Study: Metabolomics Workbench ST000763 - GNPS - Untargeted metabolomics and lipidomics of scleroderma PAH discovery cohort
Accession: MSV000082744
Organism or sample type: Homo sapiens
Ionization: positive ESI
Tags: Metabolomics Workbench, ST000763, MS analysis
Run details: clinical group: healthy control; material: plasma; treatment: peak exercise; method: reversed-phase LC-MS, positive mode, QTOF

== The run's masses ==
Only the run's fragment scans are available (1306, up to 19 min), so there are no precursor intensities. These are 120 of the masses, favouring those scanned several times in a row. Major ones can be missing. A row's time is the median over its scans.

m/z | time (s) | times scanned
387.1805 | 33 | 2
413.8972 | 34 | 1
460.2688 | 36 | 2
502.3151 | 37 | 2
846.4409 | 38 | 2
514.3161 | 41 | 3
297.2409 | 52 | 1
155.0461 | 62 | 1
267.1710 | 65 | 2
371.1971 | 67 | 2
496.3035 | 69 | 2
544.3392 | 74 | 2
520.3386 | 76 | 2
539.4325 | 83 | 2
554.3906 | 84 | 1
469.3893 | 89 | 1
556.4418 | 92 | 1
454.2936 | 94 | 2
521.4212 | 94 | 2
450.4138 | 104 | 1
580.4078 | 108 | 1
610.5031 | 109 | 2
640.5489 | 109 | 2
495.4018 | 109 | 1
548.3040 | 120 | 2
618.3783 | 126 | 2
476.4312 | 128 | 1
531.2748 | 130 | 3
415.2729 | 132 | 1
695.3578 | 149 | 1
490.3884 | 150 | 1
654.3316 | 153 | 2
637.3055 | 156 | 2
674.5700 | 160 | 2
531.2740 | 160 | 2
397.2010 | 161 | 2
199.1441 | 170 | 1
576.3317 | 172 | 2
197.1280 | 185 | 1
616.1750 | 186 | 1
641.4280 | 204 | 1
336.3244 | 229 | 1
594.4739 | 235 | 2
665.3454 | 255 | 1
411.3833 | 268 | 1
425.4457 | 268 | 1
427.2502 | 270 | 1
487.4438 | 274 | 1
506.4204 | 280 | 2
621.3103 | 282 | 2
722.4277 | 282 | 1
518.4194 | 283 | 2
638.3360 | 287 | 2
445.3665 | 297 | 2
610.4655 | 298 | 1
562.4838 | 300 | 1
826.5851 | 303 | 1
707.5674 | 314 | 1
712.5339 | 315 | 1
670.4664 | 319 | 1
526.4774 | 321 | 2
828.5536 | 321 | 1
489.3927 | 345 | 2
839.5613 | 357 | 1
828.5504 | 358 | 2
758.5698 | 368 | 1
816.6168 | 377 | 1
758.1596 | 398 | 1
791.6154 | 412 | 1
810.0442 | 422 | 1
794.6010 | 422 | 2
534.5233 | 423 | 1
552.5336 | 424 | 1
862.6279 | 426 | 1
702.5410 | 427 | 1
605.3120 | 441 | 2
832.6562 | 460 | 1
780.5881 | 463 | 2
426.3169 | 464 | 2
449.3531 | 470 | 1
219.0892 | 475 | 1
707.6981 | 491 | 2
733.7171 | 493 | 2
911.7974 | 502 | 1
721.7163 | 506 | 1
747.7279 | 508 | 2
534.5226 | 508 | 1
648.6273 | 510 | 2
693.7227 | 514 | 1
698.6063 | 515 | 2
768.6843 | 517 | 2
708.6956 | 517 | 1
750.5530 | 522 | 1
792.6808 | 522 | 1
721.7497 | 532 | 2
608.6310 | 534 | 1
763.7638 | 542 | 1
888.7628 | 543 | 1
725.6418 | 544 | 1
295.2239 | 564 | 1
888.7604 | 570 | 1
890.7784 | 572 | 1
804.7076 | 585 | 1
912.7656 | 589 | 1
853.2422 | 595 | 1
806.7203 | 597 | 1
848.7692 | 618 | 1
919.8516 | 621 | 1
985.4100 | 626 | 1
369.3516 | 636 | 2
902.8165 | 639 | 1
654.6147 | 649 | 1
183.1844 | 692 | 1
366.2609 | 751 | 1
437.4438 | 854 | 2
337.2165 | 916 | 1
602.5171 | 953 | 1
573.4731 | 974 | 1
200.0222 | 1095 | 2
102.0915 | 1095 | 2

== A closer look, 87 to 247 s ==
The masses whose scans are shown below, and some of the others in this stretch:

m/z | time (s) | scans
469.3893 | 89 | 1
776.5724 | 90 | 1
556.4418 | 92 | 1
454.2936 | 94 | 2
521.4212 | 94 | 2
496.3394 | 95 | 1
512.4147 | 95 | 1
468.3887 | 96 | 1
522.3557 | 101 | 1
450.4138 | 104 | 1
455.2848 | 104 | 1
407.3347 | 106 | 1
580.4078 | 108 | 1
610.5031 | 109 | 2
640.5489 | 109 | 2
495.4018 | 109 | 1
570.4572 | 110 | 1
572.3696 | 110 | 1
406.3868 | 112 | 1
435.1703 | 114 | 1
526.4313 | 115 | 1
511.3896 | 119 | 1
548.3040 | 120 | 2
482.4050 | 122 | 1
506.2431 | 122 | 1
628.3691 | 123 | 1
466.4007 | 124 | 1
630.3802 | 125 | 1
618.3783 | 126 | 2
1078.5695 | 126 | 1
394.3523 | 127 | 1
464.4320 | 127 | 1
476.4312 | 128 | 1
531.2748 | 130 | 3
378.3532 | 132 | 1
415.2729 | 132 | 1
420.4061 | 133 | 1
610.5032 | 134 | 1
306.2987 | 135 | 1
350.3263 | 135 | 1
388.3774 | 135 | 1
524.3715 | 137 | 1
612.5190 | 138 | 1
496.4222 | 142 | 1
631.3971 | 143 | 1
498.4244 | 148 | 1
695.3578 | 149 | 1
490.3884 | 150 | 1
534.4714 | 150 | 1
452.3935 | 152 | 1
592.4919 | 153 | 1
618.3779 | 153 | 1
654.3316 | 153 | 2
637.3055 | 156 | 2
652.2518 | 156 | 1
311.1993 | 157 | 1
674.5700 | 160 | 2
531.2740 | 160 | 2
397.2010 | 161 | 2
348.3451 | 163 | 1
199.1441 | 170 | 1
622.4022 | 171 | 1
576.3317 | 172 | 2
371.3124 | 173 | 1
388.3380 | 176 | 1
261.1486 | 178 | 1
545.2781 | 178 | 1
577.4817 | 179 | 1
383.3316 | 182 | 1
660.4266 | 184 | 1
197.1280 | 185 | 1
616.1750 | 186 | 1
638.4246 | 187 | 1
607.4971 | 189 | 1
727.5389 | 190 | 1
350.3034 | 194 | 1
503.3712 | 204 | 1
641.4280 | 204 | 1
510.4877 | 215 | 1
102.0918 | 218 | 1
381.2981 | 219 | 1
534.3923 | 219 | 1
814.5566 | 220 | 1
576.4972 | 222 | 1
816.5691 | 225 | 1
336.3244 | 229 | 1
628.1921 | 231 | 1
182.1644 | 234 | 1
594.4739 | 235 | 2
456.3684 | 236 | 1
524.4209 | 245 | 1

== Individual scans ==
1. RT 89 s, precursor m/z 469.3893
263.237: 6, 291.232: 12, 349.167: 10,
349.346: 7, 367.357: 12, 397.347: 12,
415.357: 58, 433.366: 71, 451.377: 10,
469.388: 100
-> C28H53O5+; most likely C28H52O5 as [M+H]+. No structure assigned. Confidence 0.86.

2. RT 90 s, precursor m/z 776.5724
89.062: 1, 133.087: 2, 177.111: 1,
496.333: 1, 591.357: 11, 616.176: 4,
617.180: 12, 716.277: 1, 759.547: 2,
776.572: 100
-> Neutral losses: NH3 to 759.547. Tentative composition C38H82NO14+. The call may need more than this one scan.

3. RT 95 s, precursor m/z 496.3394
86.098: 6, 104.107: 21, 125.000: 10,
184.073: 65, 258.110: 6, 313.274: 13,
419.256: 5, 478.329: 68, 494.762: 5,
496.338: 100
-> Lipid: LPC 16:0 (C24H50NO7P, [M+H]+). The spectrum gives chain length, not branching or attachment site.

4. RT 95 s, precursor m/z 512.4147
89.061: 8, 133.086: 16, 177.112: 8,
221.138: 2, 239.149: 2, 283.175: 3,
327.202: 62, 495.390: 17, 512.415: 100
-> C26H58NO8+; most likely C26H54O8 as [M+NH4]+. No structure assigned. Confidence 0.97.
Possible structures for C26H54O8 [M+NH4]+ (probability): 18% Dodecylheptaglycol, CCCCCCCCCCCCOCCOCCOCCOCCOCCOCCOCCO; 7% CCCCCCCCCCC(C)OCCOCCOCCOCCOCCOCCOCCO (in silico); 6% CCCCCCCC(CCCC)OCCOCCOCCOCCOCCOCCOCCO; 69% not listed

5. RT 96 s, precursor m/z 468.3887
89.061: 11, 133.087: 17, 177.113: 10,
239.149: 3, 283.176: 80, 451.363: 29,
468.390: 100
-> C24H54NO7+; most likely C24H50O7 as [M+NH4]+. No structure assigned. Confidence 0.98.
Possible structures for C24H50O7 [M+NH4]+ (probability): 45% Hexaethylene glycol monododecyl ether, CCCCCCCCCCCCOCCOCCOCCOCCOCCOCCO; 4% CCCCCCCCCCC(C)OCCOCCOCCOCCOCCOCCO (in silico); 3% CCCCCCCC(CCCC)OCCOCCOCCOCCOCCOCCO; 48% not listed

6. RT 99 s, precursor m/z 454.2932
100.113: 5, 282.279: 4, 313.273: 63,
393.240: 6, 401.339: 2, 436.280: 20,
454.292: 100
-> lysophosphatidylethanolamine; LPE 16:0; C21H44NO7P; [M+H]+. The spectrum gives chain length, not branching or attachment site.

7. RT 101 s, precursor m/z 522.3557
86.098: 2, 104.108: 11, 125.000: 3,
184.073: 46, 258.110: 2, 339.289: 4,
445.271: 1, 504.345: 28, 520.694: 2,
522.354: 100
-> lysophosphatidylcholine; LPC 18:1; C26H52NO7P; [M+H]+. The chain is known only by its carbons and double bonds.

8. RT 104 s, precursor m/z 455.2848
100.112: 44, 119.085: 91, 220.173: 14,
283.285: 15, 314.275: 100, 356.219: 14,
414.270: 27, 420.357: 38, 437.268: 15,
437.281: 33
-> Small ions: 119.085 C9H11+, 100.112 C6H14N+. No formula scored well. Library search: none.

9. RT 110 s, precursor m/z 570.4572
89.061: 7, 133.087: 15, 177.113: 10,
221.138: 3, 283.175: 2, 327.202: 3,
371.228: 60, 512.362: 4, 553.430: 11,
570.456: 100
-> C29H64NO9+; most likely C29H60O9 as [M+NH4]+. No structure assigned. Confidence 0.96.
Possible structures for C29H60O9 [M+NH4]+ (probability): 23% CCCCCCCCCCCC(C)OCCOCCOCCOCCOCCOCCOCCOCCO; 6% CCCCCCCCCCCCCOCCOCCOCCOCCOCCOCCOCCOCCO; 3% CCCCCCC(CCCCCC)OCCOCCOCCOCCOCCOCCOCCOCCO (in silico); 68% not listed

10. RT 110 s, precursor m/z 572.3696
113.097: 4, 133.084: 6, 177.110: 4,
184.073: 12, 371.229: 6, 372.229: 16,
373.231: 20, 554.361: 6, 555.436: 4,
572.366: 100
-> Lipid: LPC 22:4 (C30H54NO7P, [M+H]+).

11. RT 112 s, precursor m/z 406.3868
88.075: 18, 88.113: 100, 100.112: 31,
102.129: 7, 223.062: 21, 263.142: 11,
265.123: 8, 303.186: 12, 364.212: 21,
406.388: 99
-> Small ions: 102.129 C6H16N+, 100.112 C6H14N+, 88.113 C5H14N+, 88.075 C4H10NO+. No formula scored well. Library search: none.

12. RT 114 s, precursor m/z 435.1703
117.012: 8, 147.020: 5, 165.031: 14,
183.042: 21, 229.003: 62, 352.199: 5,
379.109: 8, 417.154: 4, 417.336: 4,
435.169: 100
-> C19H33O7P2+; most likely C19H32O7P2 as [M+H]+. No structure assigned. Confidence 0.93.
Possible structures for C19H32O7P2 [M+H]+ (probability): 20% CC(C)(C)c1ccc(OP2OCC(CO)(COP(O)O)CO2)c(C(C)(C)C)c1 (in silico); 80% not listed

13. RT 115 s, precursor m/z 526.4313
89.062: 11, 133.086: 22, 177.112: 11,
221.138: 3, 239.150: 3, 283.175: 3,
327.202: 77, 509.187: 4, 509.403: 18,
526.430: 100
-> C27H60NO8+; most likely C27H56O8 as [M+NH4]+. No structure assigned. Confidence 0.92. Class: Organooxygen compounds.

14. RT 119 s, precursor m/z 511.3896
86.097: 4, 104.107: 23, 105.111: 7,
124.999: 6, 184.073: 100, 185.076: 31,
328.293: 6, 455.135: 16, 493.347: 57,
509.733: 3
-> C25H56N2O6P+; most likely C25H52NO6P as [M+NH4]+. No structure assigned. Confidence 0.75. Class: Glycerophospholipids.

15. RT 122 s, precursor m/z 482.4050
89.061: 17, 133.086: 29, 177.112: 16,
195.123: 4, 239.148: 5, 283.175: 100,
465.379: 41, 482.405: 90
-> C25H56NO7+; most likely C25H52O7 as [M+NH4]+. No structure assigned. Confidence 0.94.
Possible structures for C25H52O7 [M+NH4]+ (probability): 22% CCCCCCCCCCCCCOCCOCCOCCOCCOCCOCCO; 10% CCCCCCCCCCCC(C)OCCOCCOCCOCCOCCOCCO (in silico); 68% not listed

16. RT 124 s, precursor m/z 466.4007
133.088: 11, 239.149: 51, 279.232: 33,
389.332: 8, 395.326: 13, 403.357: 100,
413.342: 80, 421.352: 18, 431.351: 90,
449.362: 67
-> Ranked ion formulas (unconfirmed): C27H52N3O3+ 0.09. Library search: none.

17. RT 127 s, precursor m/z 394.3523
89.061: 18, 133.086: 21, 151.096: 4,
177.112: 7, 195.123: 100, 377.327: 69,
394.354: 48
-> C21H48NO5+; most likely C21H44O5 as [M+NH4]+. No structure assigned. Confidence 0.95.
Possible structures for C21H44O5 [M+NH4]+ (probability): 26% 2-[2-[2-(2-tridecoxyethoxy)ethoxy]ethoxy]ethanol, CCCCCCCCCCCCCOCCOCCOCCOCCO; 3% 2-[2-[2-[2-(11-methyldodecoxy)ethoxy]ethoxy]ethoxy]ethanol, CC(C)CCCCCCCCCCOCCOCCOCCOCCO; 71% not listed

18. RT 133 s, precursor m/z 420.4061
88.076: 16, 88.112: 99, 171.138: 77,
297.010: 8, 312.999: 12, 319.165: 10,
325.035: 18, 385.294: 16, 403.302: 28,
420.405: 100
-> Small ions: 88.112 C5H14N+, 88.076 C4H10NO+. No formula scored well. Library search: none.

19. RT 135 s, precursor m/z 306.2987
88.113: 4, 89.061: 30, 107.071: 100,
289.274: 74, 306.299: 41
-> C17H40NO3+; most likely C17H36O3 as [M+NH4]+. No structure assigned. Confidence 0.95.
Possible structures for C17H36O3 [M+NH4]+ (probability): 44% 2-(2-tridecoxyethoxy)ethanol, CCCCCCCCCCCCCOCCOCCO; 3% 2-[2-(11-methyldodecoxy)ethoxy]ethanol, CC(C)CCCCCCCCCCOCCOCCO; 53% not listed

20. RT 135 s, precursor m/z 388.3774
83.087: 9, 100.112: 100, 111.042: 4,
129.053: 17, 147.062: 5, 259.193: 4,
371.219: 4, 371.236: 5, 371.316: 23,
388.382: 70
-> Small ions: 100.112 C6H14N+, 83.087 C6H11+. Ranked ion formulas (unconfirmed): C23H50NO3+ 0.17. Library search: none.

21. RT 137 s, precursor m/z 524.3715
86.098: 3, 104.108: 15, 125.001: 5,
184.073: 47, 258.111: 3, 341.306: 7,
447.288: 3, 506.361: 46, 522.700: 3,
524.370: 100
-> lysophosphatidylcholine; LPC 18:0; C26H54NO7P; [M+H]+. The spectrum gives chain length, not branching or attachment site.

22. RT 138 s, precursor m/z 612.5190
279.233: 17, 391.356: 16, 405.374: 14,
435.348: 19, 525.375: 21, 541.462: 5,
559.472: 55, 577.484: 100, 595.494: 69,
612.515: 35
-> C36H70NO6+; most likely C36H66O6 as [M+NH4]+. No structure assigned. Confidence 0.86.

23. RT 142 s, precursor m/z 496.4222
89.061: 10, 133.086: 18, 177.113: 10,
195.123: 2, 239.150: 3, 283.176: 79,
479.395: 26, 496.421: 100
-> C26H58NO7+; most likely C26H54O7 as [M+NH4]+. No structure assigned. Confidence 0.99.

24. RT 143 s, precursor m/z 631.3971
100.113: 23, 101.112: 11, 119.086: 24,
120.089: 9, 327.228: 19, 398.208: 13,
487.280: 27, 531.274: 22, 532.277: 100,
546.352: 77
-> Small ions: 119.086 C9H11+, 100.113 C6H14N+. No formula scored well. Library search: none.

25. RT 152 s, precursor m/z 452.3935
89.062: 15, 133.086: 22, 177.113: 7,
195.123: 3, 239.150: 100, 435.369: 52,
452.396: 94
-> C24H54NO6+; most likely C24H50O6 as [M+NH4]+. No structure assigned. Confidence 0.98. Class: Organooxygen compounds.
Possible structures for C24H50O6 [M+NH4]+ (probability): 43% CCCCCCCCCCCCCCOCCOCCOCCOCCOCCO; 5% CCCCCCCCCCCCC(C)OCCOCCOCCOCCOCCO (in silico); 52% not listed

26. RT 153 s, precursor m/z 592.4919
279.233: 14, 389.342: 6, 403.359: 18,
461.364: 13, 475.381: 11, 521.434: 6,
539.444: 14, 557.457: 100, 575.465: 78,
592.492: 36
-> C36H66NO5+; most likely C36H62O5 as [M+NH4]+. No structure assigned. Confidence 0.92.

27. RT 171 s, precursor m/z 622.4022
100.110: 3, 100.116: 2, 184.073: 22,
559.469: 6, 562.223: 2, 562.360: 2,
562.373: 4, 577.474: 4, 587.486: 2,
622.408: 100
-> A weak lead: PC 23:1;O, C31H60NO9P, [M+H]+. This scan alone may not settle the call. Confidence 0.68.

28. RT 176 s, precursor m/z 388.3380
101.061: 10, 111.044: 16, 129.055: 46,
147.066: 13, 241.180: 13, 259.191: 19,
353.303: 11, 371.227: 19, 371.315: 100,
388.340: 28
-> Neutral losses: H2O + NH3 to 353.303. Tentative composition C22H46NO4+. Confidence 0.79.
Possible structures for C22H42O4 [M+NH4]+ (probability): 10% Di(2-ethylhexyl) adipate, CCCCC(CC)COC(=O)CCCCC(=O)OCC(CC)CCCC; 8% Dioctyl adipate, CCCCCCCCOC(=O)CCCCC(=O)OCCCCCCCC; 82% not listed

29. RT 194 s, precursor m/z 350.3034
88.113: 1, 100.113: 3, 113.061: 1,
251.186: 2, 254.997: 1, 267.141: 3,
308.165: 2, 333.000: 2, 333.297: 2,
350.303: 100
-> The ion is C20H41NNaO2+. Another ion of the same compound would help confirm this.

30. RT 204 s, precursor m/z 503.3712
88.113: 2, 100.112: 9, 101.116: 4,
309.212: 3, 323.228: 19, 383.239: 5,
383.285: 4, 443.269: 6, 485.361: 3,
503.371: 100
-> Neutral losses: H2O to 485.361. The ion is C29H52NaO5+. Another ion of the same compound would help confirm this.

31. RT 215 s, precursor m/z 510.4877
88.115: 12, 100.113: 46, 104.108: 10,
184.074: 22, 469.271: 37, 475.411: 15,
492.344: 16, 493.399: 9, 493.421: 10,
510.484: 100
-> Small ions: 100.113 C6H14N+. No formula scored well. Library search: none.

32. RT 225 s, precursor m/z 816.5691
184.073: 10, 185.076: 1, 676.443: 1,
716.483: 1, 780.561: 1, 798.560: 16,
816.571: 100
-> Neutral losses: H2O to 798.560. Tentative composition C44H81NO10P+. The selected precursor is its M+2 isotope peak.

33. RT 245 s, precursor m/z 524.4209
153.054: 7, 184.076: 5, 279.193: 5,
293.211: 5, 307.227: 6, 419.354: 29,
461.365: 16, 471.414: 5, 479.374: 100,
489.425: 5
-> Ranked ion formulas (unconfirmed): C33H54N3O2+ 0.20. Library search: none.

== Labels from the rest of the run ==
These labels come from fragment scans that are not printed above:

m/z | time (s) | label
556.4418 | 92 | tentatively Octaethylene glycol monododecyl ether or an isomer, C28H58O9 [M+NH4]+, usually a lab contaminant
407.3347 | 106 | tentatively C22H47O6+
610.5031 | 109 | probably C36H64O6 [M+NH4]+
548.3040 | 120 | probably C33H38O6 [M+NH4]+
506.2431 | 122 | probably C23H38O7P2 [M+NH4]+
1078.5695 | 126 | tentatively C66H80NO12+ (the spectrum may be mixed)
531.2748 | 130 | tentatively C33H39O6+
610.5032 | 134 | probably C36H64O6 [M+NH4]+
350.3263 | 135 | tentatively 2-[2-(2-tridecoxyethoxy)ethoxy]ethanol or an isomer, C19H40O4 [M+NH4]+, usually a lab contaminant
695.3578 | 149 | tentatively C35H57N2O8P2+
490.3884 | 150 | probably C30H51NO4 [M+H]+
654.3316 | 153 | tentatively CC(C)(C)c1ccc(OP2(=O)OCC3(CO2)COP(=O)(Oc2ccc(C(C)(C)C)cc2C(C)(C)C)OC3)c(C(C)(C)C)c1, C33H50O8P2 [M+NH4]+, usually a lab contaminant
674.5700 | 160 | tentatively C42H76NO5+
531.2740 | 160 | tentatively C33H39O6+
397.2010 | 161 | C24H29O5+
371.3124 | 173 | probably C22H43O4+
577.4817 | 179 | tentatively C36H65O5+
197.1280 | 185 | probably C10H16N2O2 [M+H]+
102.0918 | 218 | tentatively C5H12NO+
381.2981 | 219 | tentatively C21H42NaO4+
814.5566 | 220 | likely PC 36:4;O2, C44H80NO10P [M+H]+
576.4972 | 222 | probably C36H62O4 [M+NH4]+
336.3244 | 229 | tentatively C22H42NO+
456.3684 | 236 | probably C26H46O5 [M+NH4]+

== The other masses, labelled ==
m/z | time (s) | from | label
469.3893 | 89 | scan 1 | probably C28H52O5 [M+H]+
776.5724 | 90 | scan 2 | tentatively C38H82NO14+
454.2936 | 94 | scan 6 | LPE 16:0, C21H44NO7P [M+H]+
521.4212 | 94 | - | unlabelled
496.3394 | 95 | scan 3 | LPC 16:0, C24H50NO7P [M+H]+
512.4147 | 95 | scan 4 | probably C26H54O8 [M+NH4]+, in a PEG-type series, so probably a contaminant
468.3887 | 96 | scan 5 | probably C24H50O7 [M+NH4]+, in a PEG-type series, so probably a contaminant
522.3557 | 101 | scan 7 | LPC 18:1, C26H52NO7P [M+H]+
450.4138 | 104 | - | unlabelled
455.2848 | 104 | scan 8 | unlabelled
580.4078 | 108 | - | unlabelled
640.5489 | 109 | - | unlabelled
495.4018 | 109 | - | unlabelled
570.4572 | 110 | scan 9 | probably C29H60O9 [M+NH4]+
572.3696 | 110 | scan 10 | LPC 22:4, C30H54NO7P [M+H]+
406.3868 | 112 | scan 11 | unlabelled
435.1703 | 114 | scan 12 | probably C19H32O7P2 [M+H]+
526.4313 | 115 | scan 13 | probably C27H56O8 [M+NH4]+
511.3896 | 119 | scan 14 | probably C25H52NO6P [M+NH4]+
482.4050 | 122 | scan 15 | probably C25H52O7 [M+NH4]+
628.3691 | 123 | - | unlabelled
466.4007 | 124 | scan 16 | unlabelled
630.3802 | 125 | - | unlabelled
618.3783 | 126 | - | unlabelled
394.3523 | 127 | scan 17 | probably C21H44O5 [M+NH4]+
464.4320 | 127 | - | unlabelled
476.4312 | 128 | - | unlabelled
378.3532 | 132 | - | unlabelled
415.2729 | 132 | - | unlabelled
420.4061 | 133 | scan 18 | unlabelled
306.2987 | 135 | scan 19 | probably C17H36O3 [M+NH4]+
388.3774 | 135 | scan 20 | unlabelled
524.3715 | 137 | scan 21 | LPC 18:0, C26H54NO7P [M+H]+
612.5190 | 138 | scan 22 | probably C36H66O6 [M+NH4]+
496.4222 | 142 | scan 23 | probably C26H54O7 [M+NH4]+, in a PEG-type series, so probably a contaminant
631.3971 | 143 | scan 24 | unlabelled
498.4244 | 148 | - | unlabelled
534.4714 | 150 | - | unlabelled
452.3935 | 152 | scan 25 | probably C24H50O6 [M+NH4]+, in a PEG-type series, so probably a contaminant
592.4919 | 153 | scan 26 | probably C36H62O5 [M+NH4]+
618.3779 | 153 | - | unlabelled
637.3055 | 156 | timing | probably [M+H]+ of the molecule that gives 654.3316 (C33H50O8P2), usually a lab contaminant
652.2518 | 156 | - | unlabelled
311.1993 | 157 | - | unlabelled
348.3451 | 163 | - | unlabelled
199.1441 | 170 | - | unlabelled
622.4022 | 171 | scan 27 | tentatively PC 23:1;O, C31H60NO9P [M+H]+
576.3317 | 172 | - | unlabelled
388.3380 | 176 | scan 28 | tentatively C22H46NO4+
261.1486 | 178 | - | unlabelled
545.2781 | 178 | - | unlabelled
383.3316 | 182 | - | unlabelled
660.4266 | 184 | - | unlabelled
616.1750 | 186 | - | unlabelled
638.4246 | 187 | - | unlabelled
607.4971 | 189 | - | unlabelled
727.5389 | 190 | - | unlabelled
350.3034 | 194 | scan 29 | probably C20H41NNaO2+
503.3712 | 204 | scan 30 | probably C29H52NaO5+
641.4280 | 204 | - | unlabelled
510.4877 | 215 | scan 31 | unlabelled
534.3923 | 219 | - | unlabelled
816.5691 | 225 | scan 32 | perhaps an isotope peak of C44H81NO10P+
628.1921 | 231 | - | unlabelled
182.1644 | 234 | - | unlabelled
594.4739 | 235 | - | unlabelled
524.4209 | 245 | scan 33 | unlabelled

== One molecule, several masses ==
- At 153 s, 2 masses probably come from one molecule, tentatively CC(C)(C)c1ccc(OP2(=O)OCC3(CO2)COP(=O)(Oc2ccc(C(C)(C)C)cc2C(C)(C)C)OC3)c(C(C)(C)C)c1 (C33H50O8P2), usually a lab contaminant: 654.3316 [M+NH4]+ and 637.3055 [M+H]+.